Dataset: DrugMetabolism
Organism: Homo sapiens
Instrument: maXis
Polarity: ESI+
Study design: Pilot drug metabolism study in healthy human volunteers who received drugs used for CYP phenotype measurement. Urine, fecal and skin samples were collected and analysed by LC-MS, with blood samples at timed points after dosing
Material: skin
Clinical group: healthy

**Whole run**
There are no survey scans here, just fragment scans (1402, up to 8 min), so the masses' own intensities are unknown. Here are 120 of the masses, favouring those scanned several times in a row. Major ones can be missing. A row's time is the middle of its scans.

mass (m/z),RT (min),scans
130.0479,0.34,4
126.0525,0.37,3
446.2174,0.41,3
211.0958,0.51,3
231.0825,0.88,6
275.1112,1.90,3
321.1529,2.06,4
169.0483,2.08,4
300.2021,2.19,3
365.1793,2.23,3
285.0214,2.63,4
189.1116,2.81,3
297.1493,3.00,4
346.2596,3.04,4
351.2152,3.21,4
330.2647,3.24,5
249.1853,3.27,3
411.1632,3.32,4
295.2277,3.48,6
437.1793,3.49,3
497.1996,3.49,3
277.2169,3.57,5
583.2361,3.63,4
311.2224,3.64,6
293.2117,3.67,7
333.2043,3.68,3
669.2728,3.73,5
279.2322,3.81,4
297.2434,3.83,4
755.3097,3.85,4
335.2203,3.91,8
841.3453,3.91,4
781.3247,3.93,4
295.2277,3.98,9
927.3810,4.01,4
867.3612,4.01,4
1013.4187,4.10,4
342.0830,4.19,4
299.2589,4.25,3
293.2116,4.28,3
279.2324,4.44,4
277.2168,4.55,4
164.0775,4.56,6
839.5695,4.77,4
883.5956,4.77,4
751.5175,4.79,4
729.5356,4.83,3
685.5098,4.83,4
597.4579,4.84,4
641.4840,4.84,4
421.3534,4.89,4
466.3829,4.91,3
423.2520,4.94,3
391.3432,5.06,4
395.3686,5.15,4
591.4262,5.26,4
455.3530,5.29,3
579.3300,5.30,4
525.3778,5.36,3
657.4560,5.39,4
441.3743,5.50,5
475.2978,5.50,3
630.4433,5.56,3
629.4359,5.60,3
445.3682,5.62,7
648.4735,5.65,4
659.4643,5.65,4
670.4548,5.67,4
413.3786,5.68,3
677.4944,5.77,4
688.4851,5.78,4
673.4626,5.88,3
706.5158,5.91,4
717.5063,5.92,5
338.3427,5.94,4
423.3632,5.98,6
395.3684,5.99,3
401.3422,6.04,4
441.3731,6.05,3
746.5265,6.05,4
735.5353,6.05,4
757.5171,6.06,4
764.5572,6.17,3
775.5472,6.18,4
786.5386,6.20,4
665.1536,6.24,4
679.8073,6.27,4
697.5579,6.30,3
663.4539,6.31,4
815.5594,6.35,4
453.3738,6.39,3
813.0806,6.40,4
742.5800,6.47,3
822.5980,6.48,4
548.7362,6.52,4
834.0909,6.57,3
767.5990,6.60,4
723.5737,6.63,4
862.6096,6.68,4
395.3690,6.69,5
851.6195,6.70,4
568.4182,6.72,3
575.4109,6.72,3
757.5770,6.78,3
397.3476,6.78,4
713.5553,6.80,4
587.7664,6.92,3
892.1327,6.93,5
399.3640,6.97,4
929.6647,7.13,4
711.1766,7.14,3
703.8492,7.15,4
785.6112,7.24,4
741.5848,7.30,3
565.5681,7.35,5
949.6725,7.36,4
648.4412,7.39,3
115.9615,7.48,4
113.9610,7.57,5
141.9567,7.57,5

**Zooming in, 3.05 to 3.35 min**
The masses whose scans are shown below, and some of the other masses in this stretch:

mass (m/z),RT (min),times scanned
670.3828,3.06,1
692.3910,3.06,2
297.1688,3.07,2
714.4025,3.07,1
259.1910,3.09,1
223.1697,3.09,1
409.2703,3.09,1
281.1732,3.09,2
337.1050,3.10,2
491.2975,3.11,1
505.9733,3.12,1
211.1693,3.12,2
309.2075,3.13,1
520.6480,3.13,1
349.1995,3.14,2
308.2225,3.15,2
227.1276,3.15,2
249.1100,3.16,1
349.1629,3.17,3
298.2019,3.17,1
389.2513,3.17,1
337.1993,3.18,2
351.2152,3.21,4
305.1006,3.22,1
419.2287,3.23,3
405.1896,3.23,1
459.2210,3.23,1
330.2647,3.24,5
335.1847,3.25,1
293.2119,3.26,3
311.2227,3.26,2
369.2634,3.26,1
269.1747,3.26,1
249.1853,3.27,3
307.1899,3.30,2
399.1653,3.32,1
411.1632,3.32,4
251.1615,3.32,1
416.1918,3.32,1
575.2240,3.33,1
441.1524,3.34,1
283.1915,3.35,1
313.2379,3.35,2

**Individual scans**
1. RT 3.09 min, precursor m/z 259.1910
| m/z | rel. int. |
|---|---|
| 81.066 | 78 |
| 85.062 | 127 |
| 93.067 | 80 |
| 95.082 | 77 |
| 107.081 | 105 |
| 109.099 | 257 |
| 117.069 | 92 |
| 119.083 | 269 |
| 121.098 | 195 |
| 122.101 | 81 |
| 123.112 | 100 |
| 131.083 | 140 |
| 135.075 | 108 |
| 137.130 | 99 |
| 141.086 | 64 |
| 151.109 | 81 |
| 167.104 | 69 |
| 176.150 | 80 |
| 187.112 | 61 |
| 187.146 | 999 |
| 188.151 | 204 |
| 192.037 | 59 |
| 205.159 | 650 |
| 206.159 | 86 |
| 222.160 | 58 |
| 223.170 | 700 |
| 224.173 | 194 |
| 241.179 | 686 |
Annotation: Ion formula probably C14H27O4+. (p = 0.82).
Assigned peaks:
117.069: C9H9+
187.146: C14H19+
205.159: C14H21O+ (loss of 3 H2O)
223.170: C14H23O2+ (loss of 2 H2O)
241.179: C14H25O3+ (loss of H2O)

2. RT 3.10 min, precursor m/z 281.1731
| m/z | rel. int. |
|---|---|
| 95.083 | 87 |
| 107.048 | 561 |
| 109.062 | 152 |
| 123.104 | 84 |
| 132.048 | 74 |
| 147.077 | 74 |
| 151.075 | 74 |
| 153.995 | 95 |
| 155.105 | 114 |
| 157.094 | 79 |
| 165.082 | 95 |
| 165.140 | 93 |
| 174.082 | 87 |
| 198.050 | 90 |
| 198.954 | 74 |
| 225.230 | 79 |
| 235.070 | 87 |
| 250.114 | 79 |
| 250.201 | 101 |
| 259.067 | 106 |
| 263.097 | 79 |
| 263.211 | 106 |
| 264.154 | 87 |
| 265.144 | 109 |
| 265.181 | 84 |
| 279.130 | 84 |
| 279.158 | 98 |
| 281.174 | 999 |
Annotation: Ion formula probably C16H25O4+. A better scan would help confirm this.

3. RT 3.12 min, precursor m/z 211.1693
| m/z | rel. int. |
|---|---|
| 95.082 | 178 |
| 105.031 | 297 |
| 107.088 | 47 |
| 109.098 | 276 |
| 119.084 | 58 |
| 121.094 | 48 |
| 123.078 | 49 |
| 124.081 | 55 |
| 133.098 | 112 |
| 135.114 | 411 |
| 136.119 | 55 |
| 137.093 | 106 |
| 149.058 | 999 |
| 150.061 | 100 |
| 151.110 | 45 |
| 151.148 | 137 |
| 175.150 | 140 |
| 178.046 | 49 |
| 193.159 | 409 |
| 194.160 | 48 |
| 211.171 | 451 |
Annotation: Ion formula C13H23O2+; adduct and structure open. A better scan would help confirm this. Some main peaks are unassigned, so the spectrum may be mixed.

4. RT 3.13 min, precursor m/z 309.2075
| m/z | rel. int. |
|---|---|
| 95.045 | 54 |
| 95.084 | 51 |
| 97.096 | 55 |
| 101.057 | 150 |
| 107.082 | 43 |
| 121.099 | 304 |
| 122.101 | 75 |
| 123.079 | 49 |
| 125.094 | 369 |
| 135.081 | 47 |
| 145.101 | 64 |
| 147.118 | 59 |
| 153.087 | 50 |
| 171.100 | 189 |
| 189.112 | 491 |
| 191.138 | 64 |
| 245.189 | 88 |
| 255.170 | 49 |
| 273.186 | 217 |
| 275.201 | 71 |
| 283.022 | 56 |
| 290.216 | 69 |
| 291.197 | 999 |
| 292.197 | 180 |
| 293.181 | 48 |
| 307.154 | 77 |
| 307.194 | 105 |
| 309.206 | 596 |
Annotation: Ion formula probably C18H29O4+. (p = 0.61).
Assigned peaks:
95.084: C7H11+
121.099: C9H13+ (loss of C9H16O4)
123.079: C8H11O+ (loss of C10H18O3)
125.094: C8H13O+ (loss of C10H16O3)
135.081: C9H11O+ (loss of C9H18O3)
145.101: C11H13+ (loss of C7H16O4)
171.100: C9H15O3+ (loss of C9H14O)
189.112: C9H17O4+ (loss of C9H12)
245.189: C17H25O+ (loss of CH2O2 + H2O)
255.170: C18H23O+ (loss of 3 H2O)
273.186: C18H25O2+ (loss of 2 H2O)
291.197: C18H27O3+ (loss of H2O)
309.206: C18H29O4+ precursor

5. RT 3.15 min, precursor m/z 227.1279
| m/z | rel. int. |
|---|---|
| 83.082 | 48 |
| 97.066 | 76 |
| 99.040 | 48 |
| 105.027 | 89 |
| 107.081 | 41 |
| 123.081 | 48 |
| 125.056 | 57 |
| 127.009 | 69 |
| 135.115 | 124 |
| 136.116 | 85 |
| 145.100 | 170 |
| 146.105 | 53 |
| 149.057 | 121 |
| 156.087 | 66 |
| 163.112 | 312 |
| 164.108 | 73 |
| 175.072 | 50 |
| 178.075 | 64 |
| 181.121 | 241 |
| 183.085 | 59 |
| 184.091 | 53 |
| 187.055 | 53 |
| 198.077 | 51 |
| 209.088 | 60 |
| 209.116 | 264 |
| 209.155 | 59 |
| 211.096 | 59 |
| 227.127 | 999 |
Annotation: Ion formula C12H19O4+; adduct and structure open.

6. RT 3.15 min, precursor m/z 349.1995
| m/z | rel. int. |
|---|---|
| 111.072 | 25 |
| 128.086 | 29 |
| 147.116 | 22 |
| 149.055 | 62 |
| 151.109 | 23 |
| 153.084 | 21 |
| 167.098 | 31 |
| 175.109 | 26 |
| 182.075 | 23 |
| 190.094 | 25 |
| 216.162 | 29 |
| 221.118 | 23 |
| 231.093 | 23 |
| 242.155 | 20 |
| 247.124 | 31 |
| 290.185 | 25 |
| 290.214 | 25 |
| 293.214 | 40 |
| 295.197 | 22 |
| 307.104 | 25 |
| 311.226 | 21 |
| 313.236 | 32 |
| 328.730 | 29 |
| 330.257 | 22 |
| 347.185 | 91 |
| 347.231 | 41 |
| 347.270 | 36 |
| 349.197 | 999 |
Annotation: Ion formula C20H29O5+; adduct and structure open. A better scan would help confirm this.

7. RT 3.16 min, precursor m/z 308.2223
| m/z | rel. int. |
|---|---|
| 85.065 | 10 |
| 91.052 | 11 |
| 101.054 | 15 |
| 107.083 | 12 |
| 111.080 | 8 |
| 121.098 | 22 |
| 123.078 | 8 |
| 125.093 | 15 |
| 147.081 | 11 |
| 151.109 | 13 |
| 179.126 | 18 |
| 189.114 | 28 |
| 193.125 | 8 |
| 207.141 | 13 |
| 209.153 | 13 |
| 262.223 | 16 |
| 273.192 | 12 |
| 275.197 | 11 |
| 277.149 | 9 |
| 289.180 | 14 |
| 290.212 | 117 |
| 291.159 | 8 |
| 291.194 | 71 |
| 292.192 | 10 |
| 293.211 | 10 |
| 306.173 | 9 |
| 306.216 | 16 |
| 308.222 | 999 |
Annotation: Ion formula probably C18H30NO3+. (p = 0.86).
Assigned peaks:
85.065: C5H9O+
111.080: C7H11O+ (loss of C11H19NO2)
123.078: C8H11O+ (loss of C10H19NO2)
147.081: C10H11O+ (loss of C8H19NO2)
209.153: C13H21O2+ (loss of C5H9NO)
290.212: C18H28NO2+ (loss of H2O)
291.194: C18H27O3+ (loss of NH3)
292.192: C17H26NO3+ (loss of CH4)
308.222: C18H30NO3+ precursor

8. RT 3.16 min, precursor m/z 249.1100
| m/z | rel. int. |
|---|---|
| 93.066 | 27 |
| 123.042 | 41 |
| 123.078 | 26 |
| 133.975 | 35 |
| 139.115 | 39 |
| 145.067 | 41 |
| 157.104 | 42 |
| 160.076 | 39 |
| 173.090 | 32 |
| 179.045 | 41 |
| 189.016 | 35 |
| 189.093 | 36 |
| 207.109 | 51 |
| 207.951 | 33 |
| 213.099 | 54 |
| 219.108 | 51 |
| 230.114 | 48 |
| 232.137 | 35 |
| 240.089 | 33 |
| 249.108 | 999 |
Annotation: Ion formula C12H18NaO4+; adduct and structure open. Another ion of the same compound would help confirm this.

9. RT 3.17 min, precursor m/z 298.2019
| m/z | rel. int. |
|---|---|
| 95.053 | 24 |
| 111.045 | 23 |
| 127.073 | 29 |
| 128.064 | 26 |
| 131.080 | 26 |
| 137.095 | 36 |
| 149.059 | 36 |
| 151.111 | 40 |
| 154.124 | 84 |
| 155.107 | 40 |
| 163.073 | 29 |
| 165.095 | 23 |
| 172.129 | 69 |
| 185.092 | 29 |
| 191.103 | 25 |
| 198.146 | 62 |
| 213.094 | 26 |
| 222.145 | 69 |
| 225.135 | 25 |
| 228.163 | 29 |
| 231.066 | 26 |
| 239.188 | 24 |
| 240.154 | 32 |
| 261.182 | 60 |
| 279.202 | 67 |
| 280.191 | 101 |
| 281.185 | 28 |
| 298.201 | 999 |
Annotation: Ion formula probably C16H28NO4+.

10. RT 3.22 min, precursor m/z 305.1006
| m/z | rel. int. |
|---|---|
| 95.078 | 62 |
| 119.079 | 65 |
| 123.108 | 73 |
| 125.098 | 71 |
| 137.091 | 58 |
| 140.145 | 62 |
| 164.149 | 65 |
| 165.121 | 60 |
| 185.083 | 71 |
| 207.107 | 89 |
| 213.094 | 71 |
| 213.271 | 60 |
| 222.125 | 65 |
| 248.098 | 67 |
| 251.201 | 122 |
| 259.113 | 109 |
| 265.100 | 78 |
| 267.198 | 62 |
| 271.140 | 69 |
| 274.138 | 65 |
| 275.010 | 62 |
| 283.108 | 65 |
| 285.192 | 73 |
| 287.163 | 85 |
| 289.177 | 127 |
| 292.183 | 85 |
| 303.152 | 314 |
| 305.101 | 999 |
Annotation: Fragments with one fitting formula: 165.121 C6H17N2O3+, 119.079 C4H11N2O2+.

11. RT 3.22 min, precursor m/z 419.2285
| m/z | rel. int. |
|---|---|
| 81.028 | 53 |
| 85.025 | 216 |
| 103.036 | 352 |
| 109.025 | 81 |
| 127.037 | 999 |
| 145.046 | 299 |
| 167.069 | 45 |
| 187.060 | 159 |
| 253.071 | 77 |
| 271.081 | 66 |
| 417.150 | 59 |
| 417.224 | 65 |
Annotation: Ion formula probably C20H35O9+. A better scan would help confirm this. Some main peaks are unassigned, so the spectrum may be mixed.

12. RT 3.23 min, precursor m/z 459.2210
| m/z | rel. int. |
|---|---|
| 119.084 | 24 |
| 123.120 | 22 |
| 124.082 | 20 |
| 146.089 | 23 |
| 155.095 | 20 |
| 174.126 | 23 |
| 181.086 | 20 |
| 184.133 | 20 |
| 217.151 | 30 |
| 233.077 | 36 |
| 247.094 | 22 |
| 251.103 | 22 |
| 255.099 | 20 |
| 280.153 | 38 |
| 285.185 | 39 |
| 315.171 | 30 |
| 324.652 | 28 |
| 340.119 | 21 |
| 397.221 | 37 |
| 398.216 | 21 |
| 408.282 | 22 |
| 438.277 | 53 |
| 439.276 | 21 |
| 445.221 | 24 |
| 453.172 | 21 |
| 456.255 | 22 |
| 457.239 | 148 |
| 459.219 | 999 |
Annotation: Ion formula C20H36NaO10+; adduct and structure open. A better scan would help confirm this.

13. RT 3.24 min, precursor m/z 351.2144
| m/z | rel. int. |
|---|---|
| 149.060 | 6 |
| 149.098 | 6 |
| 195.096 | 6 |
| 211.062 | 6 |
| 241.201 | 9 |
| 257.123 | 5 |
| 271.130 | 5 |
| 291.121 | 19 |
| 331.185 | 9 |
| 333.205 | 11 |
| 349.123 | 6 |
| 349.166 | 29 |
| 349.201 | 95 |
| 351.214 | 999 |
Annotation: Likely formula C18H32O5 ([M+Na]+, ion C18H32NaO5+).

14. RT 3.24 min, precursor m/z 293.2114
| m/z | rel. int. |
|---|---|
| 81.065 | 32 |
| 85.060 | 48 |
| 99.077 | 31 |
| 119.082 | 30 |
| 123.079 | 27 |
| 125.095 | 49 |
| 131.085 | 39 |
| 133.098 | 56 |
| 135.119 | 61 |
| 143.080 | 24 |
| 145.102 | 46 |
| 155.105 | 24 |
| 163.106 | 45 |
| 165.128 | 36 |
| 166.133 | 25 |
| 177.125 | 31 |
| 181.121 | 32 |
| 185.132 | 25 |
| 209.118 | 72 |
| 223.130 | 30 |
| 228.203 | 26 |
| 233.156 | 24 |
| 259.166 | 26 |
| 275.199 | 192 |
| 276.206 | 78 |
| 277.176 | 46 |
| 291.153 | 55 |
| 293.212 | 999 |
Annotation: Ion formula C18H29O3+; adduct and structure open.

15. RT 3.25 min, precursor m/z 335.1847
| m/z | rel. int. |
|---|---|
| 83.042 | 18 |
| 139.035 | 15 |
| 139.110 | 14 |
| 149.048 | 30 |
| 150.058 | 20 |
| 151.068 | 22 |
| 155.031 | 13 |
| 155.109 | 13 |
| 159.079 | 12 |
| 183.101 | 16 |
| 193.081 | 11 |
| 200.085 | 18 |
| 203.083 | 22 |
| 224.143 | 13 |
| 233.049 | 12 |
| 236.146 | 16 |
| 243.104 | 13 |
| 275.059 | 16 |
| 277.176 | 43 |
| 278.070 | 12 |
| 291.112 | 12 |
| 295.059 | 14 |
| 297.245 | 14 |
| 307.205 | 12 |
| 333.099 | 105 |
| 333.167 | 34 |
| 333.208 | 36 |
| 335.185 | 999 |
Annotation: Ion formula probably C17H28NaO5+. Another ion of the same compound would help confirm this.

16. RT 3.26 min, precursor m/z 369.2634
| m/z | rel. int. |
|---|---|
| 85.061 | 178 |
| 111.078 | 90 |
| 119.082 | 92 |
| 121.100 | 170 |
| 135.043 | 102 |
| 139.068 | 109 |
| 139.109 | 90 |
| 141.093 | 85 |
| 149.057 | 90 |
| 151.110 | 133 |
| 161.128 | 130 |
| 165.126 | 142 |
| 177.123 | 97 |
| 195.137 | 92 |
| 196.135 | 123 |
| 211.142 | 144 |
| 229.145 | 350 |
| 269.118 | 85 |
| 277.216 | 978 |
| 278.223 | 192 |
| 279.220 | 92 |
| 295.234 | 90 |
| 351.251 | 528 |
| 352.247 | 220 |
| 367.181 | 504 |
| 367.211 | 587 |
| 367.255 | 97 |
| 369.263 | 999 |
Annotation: Ion formula probably C21H37O5+. (p = 0.83).
Assigned peaks:
121.100: C9H13+
135.043: C8H7O2+
151.110: C10H15O+
165.126: C11H17O+
195.137: C12H19O2+ (loss of C9H18O3)
229.145: C12H21O4+ (loss of C9H16O)
277.216: C18H29O2+ (loss of C3H8O3)
351.251: C21H35O4+ (loss of H2O)
369.263: C21H37O5+ precursor

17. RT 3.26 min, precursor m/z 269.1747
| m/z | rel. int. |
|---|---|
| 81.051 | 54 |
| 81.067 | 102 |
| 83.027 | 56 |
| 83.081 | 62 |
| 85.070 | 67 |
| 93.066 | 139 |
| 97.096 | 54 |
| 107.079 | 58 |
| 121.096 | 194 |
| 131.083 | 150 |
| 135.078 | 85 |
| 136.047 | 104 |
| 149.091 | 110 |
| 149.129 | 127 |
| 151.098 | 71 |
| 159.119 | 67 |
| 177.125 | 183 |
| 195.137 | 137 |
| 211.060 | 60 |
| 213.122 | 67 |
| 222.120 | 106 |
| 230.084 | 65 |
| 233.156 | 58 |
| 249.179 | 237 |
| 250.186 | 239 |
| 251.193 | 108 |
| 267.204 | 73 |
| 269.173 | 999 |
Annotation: Ion formula C15H25O4+; adduct and structure open. A better scan would help confirm this. Some main peaks are unassigned, so the spectrum may be mixed.

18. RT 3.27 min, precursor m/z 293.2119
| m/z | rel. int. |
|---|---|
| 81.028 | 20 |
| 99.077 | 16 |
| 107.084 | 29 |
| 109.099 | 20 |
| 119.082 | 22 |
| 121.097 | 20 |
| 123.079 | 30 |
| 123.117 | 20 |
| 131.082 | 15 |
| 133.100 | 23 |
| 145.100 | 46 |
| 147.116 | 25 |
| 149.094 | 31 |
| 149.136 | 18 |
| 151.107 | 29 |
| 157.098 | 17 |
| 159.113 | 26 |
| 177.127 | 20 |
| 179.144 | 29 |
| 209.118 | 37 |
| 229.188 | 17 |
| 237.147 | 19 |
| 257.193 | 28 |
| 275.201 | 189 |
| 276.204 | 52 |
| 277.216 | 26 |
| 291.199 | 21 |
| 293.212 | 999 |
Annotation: Ion formula C18H29O3+; adduct and structure open. (p = 0.99).
Assigned peaks:
107.084: C8H11+ (loss of C10H18O3)
123.079: C8H11O+ (loss of C10H18O2)
123.117: C9H15+ (loss of C9H14O3)
133.100: C10H13+ (loss of C8H16O3)
145.100: C11H13+ (loss of C7H16O3)
147.116: C11H15+ (loss of C7H14O3)
149.094: C10H13O+ (loss of C8H16O2)
177.127: C12H17O+ (loss of C6H12O2)
209.118: C12H17O3+ (loss of C6H12)
237.147: C14H21O3+ (loss of C4H8)
275.201: C18H27O2+ (loss of H2O)
293.212: C18H29O3+ precursor

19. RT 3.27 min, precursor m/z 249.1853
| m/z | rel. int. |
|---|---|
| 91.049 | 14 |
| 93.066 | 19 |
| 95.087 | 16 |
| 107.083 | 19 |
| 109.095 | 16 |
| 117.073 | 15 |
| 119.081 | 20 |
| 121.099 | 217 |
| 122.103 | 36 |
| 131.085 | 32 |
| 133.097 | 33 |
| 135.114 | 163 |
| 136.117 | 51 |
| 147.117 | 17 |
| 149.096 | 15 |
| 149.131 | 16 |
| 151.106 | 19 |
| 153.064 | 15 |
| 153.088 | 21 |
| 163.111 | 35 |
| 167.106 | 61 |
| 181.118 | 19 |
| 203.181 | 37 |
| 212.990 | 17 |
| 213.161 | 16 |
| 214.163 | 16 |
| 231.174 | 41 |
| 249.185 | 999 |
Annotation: Ion formula C16H25O2+; adduct and structure open. (p = 0.97).
Candidates for C16H24O2 [M+H]+, with the chance of each:
C=CC(=C)CCC(CC=C(C)CC(=O)O)=C(C)C (8%)
3,7-dimethyl-11-methylidenetrideca-3,7,12-trienoic acid, C=CC(=C)CCC=C(C)CCC=C(C)CC(=O)O (6%)
not listed (86%)
Assigned peaks:
121.099: C9H13+ (loss of C7H12O2)
131.085: C10H11+ (loss of C6H14O2)
147.117: C11H15+ (loss of C5H10O2)
149.096: C10H13O+ (loss of C6H12O)
149.131: C11H17+ (loss of C5H8O2)
163.111: C11H15O+ (loss of C5H10O)
167.106: C10H15O2+ (loss of C6H10)
213.161: C16H21+ (loss of 2 H2O)
231.174: C16H23O+ (loss of H2O)
249.185: C16H25O2+ precursor

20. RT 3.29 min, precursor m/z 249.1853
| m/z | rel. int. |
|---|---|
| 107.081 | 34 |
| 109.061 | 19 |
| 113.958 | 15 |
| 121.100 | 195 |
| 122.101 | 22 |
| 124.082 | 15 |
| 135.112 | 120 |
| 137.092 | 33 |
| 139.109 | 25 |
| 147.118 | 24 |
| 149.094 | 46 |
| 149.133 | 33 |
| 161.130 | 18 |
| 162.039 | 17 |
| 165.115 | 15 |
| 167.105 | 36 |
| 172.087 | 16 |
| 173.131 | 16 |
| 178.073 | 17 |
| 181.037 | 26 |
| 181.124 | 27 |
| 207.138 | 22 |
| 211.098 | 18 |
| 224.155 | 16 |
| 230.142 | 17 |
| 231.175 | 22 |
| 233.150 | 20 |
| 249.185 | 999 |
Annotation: Ion formula probably C16H25O2+.

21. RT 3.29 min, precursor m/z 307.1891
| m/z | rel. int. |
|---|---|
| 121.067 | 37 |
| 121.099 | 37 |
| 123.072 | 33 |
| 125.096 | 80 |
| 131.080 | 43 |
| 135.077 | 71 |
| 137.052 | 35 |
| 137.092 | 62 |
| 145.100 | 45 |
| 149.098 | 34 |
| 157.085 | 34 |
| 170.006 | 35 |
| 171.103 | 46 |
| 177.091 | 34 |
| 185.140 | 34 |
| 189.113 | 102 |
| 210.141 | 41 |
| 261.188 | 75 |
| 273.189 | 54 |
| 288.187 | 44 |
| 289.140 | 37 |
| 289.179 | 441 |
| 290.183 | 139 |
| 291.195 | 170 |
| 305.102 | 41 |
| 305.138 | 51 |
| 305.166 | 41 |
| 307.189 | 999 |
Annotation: Ion formula probably C18H27O4+.

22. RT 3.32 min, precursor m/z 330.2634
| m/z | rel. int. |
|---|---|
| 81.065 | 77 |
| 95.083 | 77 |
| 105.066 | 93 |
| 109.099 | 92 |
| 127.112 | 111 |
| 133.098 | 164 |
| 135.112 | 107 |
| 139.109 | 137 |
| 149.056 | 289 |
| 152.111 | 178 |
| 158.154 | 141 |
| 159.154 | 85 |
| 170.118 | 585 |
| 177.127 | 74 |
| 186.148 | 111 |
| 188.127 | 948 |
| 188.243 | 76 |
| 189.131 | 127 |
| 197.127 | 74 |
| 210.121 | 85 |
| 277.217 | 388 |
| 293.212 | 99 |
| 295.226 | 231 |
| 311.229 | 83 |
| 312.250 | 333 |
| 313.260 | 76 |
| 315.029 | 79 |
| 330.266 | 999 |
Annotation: Ion formula C18H36NO4+; adduct and structure open. (p = 0.90).
Assigned peaks:
127.112: C8H15O+
158.154: C9H20NO+ (loss of C9H16O3)
170.118: C9H16NO2+ (loss of C9H20O2)
177.127: C12H17O+
186.148: C10H20NO2+ (loss of C8H16O2)
188.127: C9H18NO3+ (loss of C9H18O)
277.217: C18H29O2+ (loss of 2 H2O + NH3)
295.226: C18H31O3+ (loss of H2O + NH3)
312.250: C18H34NO3+ (loss of H2O)
330.266: C18H36NO4+ precursor

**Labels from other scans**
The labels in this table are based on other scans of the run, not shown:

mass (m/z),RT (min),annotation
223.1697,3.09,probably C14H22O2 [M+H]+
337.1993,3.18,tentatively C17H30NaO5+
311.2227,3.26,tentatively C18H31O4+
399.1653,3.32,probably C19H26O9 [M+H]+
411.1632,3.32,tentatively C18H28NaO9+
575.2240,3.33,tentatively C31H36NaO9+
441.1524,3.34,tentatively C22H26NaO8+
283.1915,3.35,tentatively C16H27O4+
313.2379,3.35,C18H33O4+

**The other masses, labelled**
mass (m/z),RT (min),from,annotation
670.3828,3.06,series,"likely a PEG-type polymer or detergent, in a series 44.026 Da apart in neutral mass"
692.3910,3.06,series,"likely a PEG-type polymer or detergent, in a series 44.026 Da apart in neutral mass"
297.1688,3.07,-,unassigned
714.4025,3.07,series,"likely a PEG-type polymer or detergent, in a series 44.026 Da apart in neutral mass"
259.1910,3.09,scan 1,tentatively C14H27O4+
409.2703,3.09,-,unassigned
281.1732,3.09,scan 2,tentatively C16H25O4+
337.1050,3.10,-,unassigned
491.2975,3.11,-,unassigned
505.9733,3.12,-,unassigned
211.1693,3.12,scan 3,probably C13H23O2+ (the spectrum may be mixed)
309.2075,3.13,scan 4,tentatively C18H29O4+
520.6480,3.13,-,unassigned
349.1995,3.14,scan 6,probably C20H29O5+
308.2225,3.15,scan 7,tentatively C18H30NO3+
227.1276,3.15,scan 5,probably C12H19O4+
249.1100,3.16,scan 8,probably C12H18NaO4+
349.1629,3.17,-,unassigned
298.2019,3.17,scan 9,tentatively C16H28NO4+
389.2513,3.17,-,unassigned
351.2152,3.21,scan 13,probably C18H32O5 [M+Na]+
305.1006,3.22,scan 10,unassigned
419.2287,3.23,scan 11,tentatively C20H35O9+ (the spectrum may be mixed)
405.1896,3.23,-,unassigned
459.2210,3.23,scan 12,probably C20H36NaO10+
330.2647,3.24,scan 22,C18H36NO4+
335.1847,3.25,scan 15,tentatively C17H28NaO5+
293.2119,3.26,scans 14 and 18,probably C18H29O3+
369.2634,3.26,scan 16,tentatively C21H37O5+
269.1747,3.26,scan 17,probably C15H25O4+ (the spectrum may be mixed)
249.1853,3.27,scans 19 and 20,C16H25O2+
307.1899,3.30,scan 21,tentatively C18H27O4+
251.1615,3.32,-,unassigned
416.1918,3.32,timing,probably [M+NH4]+ of the molecule that gives 399.1653 (C19H26O9)

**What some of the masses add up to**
- At 3.32 min, 2 masses probably come from one molecule, C19H26O9: 399.1653 [M+H]+ and 416.1918 [M+NH4]+.